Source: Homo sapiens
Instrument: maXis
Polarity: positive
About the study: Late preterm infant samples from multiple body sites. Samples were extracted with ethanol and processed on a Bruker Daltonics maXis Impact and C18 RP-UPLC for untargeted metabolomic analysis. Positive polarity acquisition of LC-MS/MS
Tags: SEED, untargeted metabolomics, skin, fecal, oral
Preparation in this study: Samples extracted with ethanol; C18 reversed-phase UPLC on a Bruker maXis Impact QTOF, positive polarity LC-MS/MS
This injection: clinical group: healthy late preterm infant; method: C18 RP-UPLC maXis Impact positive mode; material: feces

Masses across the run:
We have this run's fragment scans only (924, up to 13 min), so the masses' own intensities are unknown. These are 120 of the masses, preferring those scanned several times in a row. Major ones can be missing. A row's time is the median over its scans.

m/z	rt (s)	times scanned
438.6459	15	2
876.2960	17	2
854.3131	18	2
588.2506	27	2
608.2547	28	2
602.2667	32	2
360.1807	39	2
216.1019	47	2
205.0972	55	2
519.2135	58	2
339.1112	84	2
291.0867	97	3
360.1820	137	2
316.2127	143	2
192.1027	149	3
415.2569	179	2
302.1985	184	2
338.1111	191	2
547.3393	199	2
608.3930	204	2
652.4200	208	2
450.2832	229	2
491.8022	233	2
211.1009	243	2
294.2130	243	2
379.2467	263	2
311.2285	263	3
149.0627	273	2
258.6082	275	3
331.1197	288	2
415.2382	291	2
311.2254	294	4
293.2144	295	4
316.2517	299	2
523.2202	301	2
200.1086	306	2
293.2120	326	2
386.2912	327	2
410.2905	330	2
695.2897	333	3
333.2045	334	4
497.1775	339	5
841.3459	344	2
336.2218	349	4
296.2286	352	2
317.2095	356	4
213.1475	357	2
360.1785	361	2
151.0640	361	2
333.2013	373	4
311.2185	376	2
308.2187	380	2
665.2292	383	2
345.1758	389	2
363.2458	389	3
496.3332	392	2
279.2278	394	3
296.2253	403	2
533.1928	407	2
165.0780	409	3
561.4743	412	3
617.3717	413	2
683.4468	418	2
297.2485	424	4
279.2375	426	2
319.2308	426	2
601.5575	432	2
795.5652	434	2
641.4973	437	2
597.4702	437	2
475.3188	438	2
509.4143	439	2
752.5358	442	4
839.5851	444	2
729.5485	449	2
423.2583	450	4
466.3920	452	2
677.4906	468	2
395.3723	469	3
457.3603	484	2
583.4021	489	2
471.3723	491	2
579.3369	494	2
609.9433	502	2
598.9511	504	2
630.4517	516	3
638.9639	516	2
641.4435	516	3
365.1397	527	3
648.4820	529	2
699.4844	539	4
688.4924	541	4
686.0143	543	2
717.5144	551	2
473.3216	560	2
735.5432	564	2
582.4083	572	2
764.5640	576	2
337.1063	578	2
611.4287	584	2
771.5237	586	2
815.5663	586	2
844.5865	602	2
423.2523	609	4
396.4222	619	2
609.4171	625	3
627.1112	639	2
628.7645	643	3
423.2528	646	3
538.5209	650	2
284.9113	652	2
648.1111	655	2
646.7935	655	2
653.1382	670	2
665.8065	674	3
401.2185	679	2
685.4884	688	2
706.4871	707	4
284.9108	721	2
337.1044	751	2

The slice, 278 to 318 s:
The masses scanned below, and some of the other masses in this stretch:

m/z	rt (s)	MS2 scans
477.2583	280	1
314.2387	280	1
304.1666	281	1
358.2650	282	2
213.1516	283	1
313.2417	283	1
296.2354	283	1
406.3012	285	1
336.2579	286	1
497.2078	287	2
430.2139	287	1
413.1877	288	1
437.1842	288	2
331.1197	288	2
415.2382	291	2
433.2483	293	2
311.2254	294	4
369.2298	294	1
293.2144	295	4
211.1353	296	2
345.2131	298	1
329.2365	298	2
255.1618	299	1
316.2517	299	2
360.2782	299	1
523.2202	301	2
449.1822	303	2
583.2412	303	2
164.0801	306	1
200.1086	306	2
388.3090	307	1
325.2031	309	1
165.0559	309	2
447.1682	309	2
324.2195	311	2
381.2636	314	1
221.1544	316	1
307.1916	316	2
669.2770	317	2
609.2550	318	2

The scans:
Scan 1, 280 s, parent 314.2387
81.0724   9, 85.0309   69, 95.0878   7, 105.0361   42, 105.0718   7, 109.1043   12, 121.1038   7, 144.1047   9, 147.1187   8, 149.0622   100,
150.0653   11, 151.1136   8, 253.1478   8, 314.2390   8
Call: Composition C18H33O4+; not identified further. What was isolated is the M+1 isotope of that ion.

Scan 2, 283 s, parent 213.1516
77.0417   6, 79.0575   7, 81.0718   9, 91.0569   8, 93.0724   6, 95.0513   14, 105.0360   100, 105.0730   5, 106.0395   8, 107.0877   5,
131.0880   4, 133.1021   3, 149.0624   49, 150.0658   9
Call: Small ions: 95.0513 C6H7O+, 81.0718 C6H9+. Formula: undetermined. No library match.

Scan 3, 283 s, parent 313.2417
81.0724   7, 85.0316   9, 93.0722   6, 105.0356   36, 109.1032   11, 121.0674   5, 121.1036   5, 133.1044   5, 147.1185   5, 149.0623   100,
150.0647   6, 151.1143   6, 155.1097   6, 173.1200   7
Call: Ion formula probably C18H33O4+. This scan alone may not settle the call. Some main peaks are unassigned, so the spectrum may be mixed.

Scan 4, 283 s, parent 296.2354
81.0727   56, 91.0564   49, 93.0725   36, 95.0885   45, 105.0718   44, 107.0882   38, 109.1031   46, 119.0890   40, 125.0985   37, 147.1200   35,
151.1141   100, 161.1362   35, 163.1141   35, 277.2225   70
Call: Small ions: 109.1031 C8H13+. Formula: undetermined. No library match.

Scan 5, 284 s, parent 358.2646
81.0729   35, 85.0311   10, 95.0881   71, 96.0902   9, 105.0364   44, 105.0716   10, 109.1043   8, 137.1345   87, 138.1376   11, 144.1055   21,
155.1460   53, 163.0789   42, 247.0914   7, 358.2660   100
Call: Small ions: 137.1345 C10H17+. Formula: undetermined. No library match.

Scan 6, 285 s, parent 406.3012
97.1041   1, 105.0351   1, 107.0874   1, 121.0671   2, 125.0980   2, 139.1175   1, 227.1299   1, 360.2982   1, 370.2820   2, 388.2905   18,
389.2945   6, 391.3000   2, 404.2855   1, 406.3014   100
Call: Neutral losses: H2O to 388.2905. Small ions: 125.0980 C8H13O+, 107.0874 C8H11+. Tentative formulas, best first: C21H44NO4S+, score 0.26. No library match.

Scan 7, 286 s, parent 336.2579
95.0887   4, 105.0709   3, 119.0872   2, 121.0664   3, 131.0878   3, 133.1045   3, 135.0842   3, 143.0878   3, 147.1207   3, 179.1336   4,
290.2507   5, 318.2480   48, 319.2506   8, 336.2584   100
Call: Neutral losses: H2O to 318.2480, CH2O2 to 290.2507. Tentative formulas, best first: C17H38NO3S+, score 0.09. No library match.

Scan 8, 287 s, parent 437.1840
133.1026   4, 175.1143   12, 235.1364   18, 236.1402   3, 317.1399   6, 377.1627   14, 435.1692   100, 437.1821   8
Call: Ion formula probably C20H30NaO9+. This scan alone may not settle the call. Some main peaks are unassigned, so the spectrum may be mixed.

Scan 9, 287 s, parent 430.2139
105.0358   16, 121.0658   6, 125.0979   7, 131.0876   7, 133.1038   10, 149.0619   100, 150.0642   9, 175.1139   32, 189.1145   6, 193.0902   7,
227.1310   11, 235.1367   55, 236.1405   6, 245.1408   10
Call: Neutral losses: C8H13NO5 to 227.1310. Small ions: 125.0979 C8H13O+. Formula: undetermined. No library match.

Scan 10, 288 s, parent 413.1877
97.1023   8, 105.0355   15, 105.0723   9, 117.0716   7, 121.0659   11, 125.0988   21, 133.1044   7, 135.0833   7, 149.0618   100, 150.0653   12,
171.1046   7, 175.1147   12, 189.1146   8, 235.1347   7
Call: Small ions: 97.1023 C7H13+. Formula: undetermined. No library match.

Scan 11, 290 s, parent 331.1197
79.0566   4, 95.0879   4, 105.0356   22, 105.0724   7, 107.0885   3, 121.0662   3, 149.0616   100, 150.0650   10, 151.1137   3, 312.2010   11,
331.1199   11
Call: Likely formula C18H18O6 ([M+H]+, ion C18H19O6+).
Fragment ions:
  105.0356 = C7H5O+
  149.0616 = C9H9O2+
  331.1199 = precursor
Candidates for C18H18O6 [M+H]+, with the chance of each:
  O=C(OCCOOCCOC(=O)c1ccccc1)c1ccccc1 (in silico): 11%
  O=C(OCCOCCOC(=O)c1ccccc1O)c1ccccc1 (in silico): 4%
  other: 85%

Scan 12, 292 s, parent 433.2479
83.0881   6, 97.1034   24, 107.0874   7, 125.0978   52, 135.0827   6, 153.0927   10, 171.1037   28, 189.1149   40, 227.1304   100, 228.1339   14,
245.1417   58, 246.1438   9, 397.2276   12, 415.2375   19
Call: Likely magnesium adduct ion: MgC18H39N3O5S+.

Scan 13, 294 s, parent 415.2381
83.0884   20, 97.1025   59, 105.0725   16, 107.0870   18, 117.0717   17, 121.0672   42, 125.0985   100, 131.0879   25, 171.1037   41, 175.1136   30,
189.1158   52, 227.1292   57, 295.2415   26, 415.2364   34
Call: Ion formula probably C21H35O8+.
Fragment ions:
  97.1025 = C7H13+
  107.0870 = C8H11+
  117.0717 = C9H9+
  171.1037 = C9H15O3+
  175.1136 = C12H15O+
  227.1292 = C12H19O4+
  415.2364 = precursor

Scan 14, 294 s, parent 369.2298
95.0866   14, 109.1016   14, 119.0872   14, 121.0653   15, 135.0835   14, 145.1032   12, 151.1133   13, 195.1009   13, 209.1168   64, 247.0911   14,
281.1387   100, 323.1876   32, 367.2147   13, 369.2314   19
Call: Ion formula probably C20H33O6+. This ion alone may not settle the call.
Fragment ions:
  95.0866 = C7H11+
  109.1016 = C8H13+
  119.0872 = C9H11+
  121.0653 = C8H9O+
  145.1032 = C11H13+
  151.1133 = C10H15O+
  195.1009 = C11H15O3+
  209.1168 = C12H17O3+
  281.1387 = C15H21O5+
  323.1876 = C18H27O5+
  369.2314 = precursor

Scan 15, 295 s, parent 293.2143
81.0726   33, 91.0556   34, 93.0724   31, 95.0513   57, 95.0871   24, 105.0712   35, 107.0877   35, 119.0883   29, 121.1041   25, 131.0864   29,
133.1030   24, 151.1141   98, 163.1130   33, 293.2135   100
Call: Ion formula probably C18H29O3+.
Fragment ions:
  91.0556 = C7H7+
  95.0871 = C7H11+
  105.0712 = C8H9+
  107.0877 = C8H11+
  131.0864 = C10H11+
  133.1030 = C10H13+
  163.1130 = C11H15O+
  293.2135 = precursor

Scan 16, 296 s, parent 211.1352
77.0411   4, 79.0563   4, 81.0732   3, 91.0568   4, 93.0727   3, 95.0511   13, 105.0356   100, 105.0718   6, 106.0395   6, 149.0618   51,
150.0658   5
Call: Likely formula C12H18O3 ([M+H]+, ion C12H19O3+).
Fragment ions:
  79.0563 = C6H7+
  95.0511 = C6H7O+
  105.0356 = C7H5O+
  105.0718 = C8H9+
  149.0618 = C9H9O2+

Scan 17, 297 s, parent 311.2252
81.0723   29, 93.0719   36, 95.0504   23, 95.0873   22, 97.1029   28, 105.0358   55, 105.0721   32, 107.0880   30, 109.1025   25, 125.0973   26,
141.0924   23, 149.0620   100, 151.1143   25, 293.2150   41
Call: Composition C18H31O4+; not identified further. This scan alone may not settle the call.
Fragment ions:
  93.0719 = C7H9+
  95.0504 = C6H7O+
  95.0873 = C7H11+
  97.1029 = C7H13+
  109.1025 = C8H13+
  125.0973 = C8H13O+
  141.0924 = C8H13O2+
  293.2150 = C18H29O3+

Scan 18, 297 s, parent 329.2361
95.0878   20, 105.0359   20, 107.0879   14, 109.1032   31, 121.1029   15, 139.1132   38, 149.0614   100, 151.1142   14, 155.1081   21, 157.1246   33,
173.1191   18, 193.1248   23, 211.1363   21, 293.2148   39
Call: A weak lead: FA 18:2;O3, C18H32O5, [M+H]+.
Fragment ions:
  109.1032 = C8H13+
  121.1029 = C9H13+
  139.1132 = C9H15O+
  149.0614 = C9H9O2+
  155.1081 = C9H15O2+
  173.1191 = C9H17O3+
  293.2148 = C18H29O3+

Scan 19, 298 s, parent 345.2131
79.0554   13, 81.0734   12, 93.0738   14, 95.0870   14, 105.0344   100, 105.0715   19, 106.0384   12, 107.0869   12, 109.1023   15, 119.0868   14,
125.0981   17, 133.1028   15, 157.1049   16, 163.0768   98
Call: Small ions: 125.0981 C8H13O+, 109.1023 C8H13+, 107.0869 C8H11+, 95.0870 C7H11+, 79.0554 C6H7+. Formula: undetermined. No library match.

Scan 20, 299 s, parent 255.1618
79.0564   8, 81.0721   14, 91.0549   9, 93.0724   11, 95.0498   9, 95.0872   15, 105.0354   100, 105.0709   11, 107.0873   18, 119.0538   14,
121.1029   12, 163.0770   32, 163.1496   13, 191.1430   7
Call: Ion formula probably C14H23O4+. This spectrum alone may not be enough to confirm it.
Fragment ions:
  91.0549 = C7H7+
  95.0498 = C6H7O+
  95.0872 = C7H11+
  105.0354 = C7H5O+
  105.0709 = C8H9+
  107.0873 = C8H11+
  121.1029 = C9H13+
  163.1496 = C12H19+
  191.1430 = C13H19O+

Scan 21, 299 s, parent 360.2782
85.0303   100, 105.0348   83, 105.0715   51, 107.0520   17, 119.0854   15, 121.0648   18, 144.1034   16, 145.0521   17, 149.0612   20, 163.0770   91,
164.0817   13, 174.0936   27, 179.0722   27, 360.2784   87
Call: Likely formula C19H37NO5 ([M+H]+, ion C19H38NO5+). This scan alone may not settle the call.
Fragment ions:
  85.0303 = C4H5O2+
  105.0348 = C7H5O+
  105.0715 = C8H9+
  119.0854 = C9H11+
  121.0648 = C8H9O+
  144.1034 = C7H14NO2+
  149.0612 = C9H9O2+
  163.0770 = C10H11O2+
  174.0936 = C11H12NO+
  179.0722 = C10H11O3+
  360.2784 = precursor

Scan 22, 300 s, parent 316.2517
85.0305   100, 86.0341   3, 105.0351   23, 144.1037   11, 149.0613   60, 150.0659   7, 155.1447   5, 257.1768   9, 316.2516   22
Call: Composition C17H34NO4+; not identified further.

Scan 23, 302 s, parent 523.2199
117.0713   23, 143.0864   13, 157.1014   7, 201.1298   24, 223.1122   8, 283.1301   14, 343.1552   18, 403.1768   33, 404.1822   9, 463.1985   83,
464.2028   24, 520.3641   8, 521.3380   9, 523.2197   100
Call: Ion formula probably C24H36NaO11+. This scan alone may not settle the call.
Fragment ions:
  117.0713 = C9H9+
  143.0864 = C11H11+
  157.1014 = C12H13+
  201.1298 = C14H17O+
  283.1301 = C16H20NaO3+
  343.1552 = C18H24NaO5+
  523.2197 = precursor

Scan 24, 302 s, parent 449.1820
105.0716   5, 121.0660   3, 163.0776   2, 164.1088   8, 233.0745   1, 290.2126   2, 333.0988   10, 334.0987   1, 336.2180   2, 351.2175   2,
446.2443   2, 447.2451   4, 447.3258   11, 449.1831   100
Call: Ion formula probably C21H30NaO9+. This scan alone may not settle the call.

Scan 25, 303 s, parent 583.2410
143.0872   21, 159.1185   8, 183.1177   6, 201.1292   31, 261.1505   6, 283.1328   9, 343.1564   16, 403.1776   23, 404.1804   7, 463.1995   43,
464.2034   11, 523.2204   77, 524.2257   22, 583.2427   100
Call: Ion formula probably C26H40NaO13+. This scan alone may not settle the call.
Fragment ions:
  143.0872 = C11H11+
  159.1185 = C12H15+
  183.1177 = C14H15+
  201.1292 = C14H17O+
  261.1505 = C16H21O3+
  343.1564 = C18H24NaO5+
  403.1776 = C20H28NaO7+
  583.2427 = precursor

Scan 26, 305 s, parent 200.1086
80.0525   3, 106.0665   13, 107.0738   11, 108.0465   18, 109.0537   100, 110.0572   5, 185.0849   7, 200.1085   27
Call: Tentatively 3-(4-methylanilino)phenol, Cc1ccc(Nc2cccc(O)c2)cc1 or a related isomer (C13H13NO, [M+H]+).
Fragment ions:
  106.0665 = C7H8N+
  108.0465 = C6H6NO+
  200.1085 = precursor

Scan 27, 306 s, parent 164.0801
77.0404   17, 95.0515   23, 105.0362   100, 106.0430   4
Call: Ion formula probably C10H11O2+. What was isolated is the M+1 isotope of that ion.

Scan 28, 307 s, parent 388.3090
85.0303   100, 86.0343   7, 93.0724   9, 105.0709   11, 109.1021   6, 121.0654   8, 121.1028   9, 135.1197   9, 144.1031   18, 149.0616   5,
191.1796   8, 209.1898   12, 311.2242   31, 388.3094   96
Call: A weak lead: CAR 14:0;O, C21H41NO5, [M+H]+.
Fragment ions:
  85.0303 = C4H5O2+
  105.0709 = C8H9+
  109.1021 = C8H13+
  121.0654 = C8H9O+
  121.1028 = C9H13+
  144.1031 = C7H14NO2+
  149.0616 = C9H9O2+
  191.1796 = C14H23+
  209.1898 = C14H25O+
  311.2242 = C18H31O4+
  388.3094 = precursor

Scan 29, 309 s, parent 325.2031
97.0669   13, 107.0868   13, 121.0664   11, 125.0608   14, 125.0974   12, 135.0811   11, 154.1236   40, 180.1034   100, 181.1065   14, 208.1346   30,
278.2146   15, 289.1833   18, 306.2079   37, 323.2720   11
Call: Neutral losses: 2 H2O to 289.1833. Small ions: 107.0868 C8H11+. Formula: undetermined. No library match.

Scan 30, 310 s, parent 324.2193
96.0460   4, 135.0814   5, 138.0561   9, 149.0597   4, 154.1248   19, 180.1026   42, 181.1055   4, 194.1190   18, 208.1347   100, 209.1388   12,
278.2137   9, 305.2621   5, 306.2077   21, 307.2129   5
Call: Likely formula C18H29NO4 ([M+H]+, ion C18H30NO4+).
Fragment ions:
  96.0460 = C5H6NO+
  135.0814 = C9H11O+
  138.0561 = C7H8NO2+
  149.0597 = C9H9O2+
  154.1248 = C9H16NO+
  180.1026 = C10H14NO2+
  194.1190 = C11H16NO2+
  208.1347 = C12H18NO2+
  278.2137 = C17H28NO2+
  306.2077 = C18H28NO3+

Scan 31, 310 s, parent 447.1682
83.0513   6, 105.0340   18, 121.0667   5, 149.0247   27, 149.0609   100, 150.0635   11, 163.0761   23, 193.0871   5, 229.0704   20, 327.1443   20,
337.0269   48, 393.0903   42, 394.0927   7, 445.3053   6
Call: Ion formula probably C23H27O9+.
Fragment ions:
  105.0340 = C7H5O+
  121.0667 = C8H9O+
  149.0247 = C8H5O3+
  149.0609 = C9H9O2+
  163.0761 = C10H11O2+
  193.0871 = C11H13O3+
  229.0704 = C10H13O6+
  327.1443 = C16H23O7+
Candidates for C23H26O9 [M+H]+, with the chance of each:
  O=C(OCCOCCOCCOCCOC(=O)c1ccccc1C(=O)O)c1ccccc1 (in silico): 15%
  other: 85%

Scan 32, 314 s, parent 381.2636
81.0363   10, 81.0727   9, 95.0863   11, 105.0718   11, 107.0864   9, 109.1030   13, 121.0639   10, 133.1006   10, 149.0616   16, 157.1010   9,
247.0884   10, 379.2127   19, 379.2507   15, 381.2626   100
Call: Ion formula probably C22H37O5+.
Fragment ions:
  95.0863 = C7H11+
  105.0718 = C8H9+
  107.0864 = C8H11+
  109.1030 = C8H13+
  121.0639 = C8H9O+
  133.1006 = C10H13+
  149.0616 = C9H9O2+
  157.1010 = C12H13+
  381.2626 = precursor
Candidates for C22H36O5 [M+H]+, with the chance of each:
  Limaprost, CCCCC(C)CC(O)C=CC1C(O)CC(=O)C1CCCCC=CC(=O)O: 10%
  other: 90%

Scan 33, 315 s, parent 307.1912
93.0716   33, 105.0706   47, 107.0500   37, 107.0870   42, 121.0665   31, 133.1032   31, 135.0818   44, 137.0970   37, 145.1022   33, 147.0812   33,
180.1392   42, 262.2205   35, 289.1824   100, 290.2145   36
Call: A weak lead: FA 18:5;O2, C18H26O4, [M+H]+.
Fragment ions:
  93.0716 = C7H9+
  105.0706 = C8H9+
  107.0500 = C7H7O+
  107.0870 = C8H11+
  121.0665 = C8H9O+
  133.1032 = C10H13+
  135.0818 = C9H11O+
  137.0970 = C9H13O+
  145.1022 = C11H13+
  147.0812 = C10H11O+
  289.1824 = C18H25O3+

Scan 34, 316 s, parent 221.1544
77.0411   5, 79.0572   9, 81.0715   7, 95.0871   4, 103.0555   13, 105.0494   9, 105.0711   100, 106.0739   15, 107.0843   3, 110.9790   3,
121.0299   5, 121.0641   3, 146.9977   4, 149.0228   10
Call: Likely formula C14H20O2 ([M+H]+, ion C14H21O2+). Likely class: Benzene and substituted derivatives.
Fragment ions:
  81.0715 = C6H9+
  103.0555 = C8H7+
  105.0711 = C8H9+
  121.0299 = C7H5O2+
Candidates for C14H20O2 [M+H]+, with the chance of each:
  2-Phenylethyl hexanoate, CCCCCC(=O)OCCc1ccccc1: 37%
  other: 63%

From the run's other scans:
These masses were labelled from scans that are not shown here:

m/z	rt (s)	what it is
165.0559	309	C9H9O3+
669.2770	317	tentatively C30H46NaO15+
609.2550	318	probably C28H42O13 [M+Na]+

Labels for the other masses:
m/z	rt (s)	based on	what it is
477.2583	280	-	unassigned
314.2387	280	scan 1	perhaps an isotope peak of C18H33O4+
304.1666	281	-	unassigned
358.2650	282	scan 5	unassigned
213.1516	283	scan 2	unassigned
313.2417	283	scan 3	tentatively C18H33O4+ (the spectrum may be mixed)
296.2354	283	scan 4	unassigned
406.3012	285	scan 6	unassigned
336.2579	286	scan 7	unassigned
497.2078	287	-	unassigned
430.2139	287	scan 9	unassigned
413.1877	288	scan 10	unassigned
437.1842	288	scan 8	tentatively C20H30NaO9+ (the spectrum may be mixed)
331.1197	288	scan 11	probably C18H18O6 [M+H]+
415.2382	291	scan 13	tentatively C21H35O8+
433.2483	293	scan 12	probably a magnesium adduct ion
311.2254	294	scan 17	probably C18H31O4+
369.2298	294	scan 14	tentatively C20H33O6+
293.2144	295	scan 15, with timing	probably [M+H-2H2O]+ of the molecule that gives 329.2365 (tentatively FA 18:2;O3)
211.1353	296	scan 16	probably C12H18O3 [M+H]+
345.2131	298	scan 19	unassigned
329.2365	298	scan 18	tentatively FA 18:2;O3, C18H32O5 [M+H]+
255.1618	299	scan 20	tentatively C14H23O4+
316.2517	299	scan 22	probably C17H34NO4+
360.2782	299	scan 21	probably C19H37NO5 [M+H]+
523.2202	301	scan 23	tentatively C24H36NaO11+
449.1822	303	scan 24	tentatively C21H30NaO9+
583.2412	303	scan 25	tentatively C26H40NaO13+
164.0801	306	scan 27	perhaps an isotope peak of C10H11O2+
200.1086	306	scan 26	tentatively 3-(4-methylanilino)phenol or an isomer, C13H13NO [M+H]+
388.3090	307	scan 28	tentatively CAR 14:0;O, C21H41NO5 [M+H]+
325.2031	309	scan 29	unassigned
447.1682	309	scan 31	tentatively C23H27O9+
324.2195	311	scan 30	probably C18H29NO4 [M+H]+
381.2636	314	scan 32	tentatively C22H37O5+
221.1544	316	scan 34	probably C14H20O2 [M+H]+
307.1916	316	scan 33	tentatively FA 18:5;O2, C18H26O4 [M+H]+

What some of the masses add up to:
- At 298 s, 2 masses probably come from one molecule, tentatively FA 18:2;O3 (C18H32O5): 329.2365 [M+H]+ and 293.2144 [M+H-2H2O]+.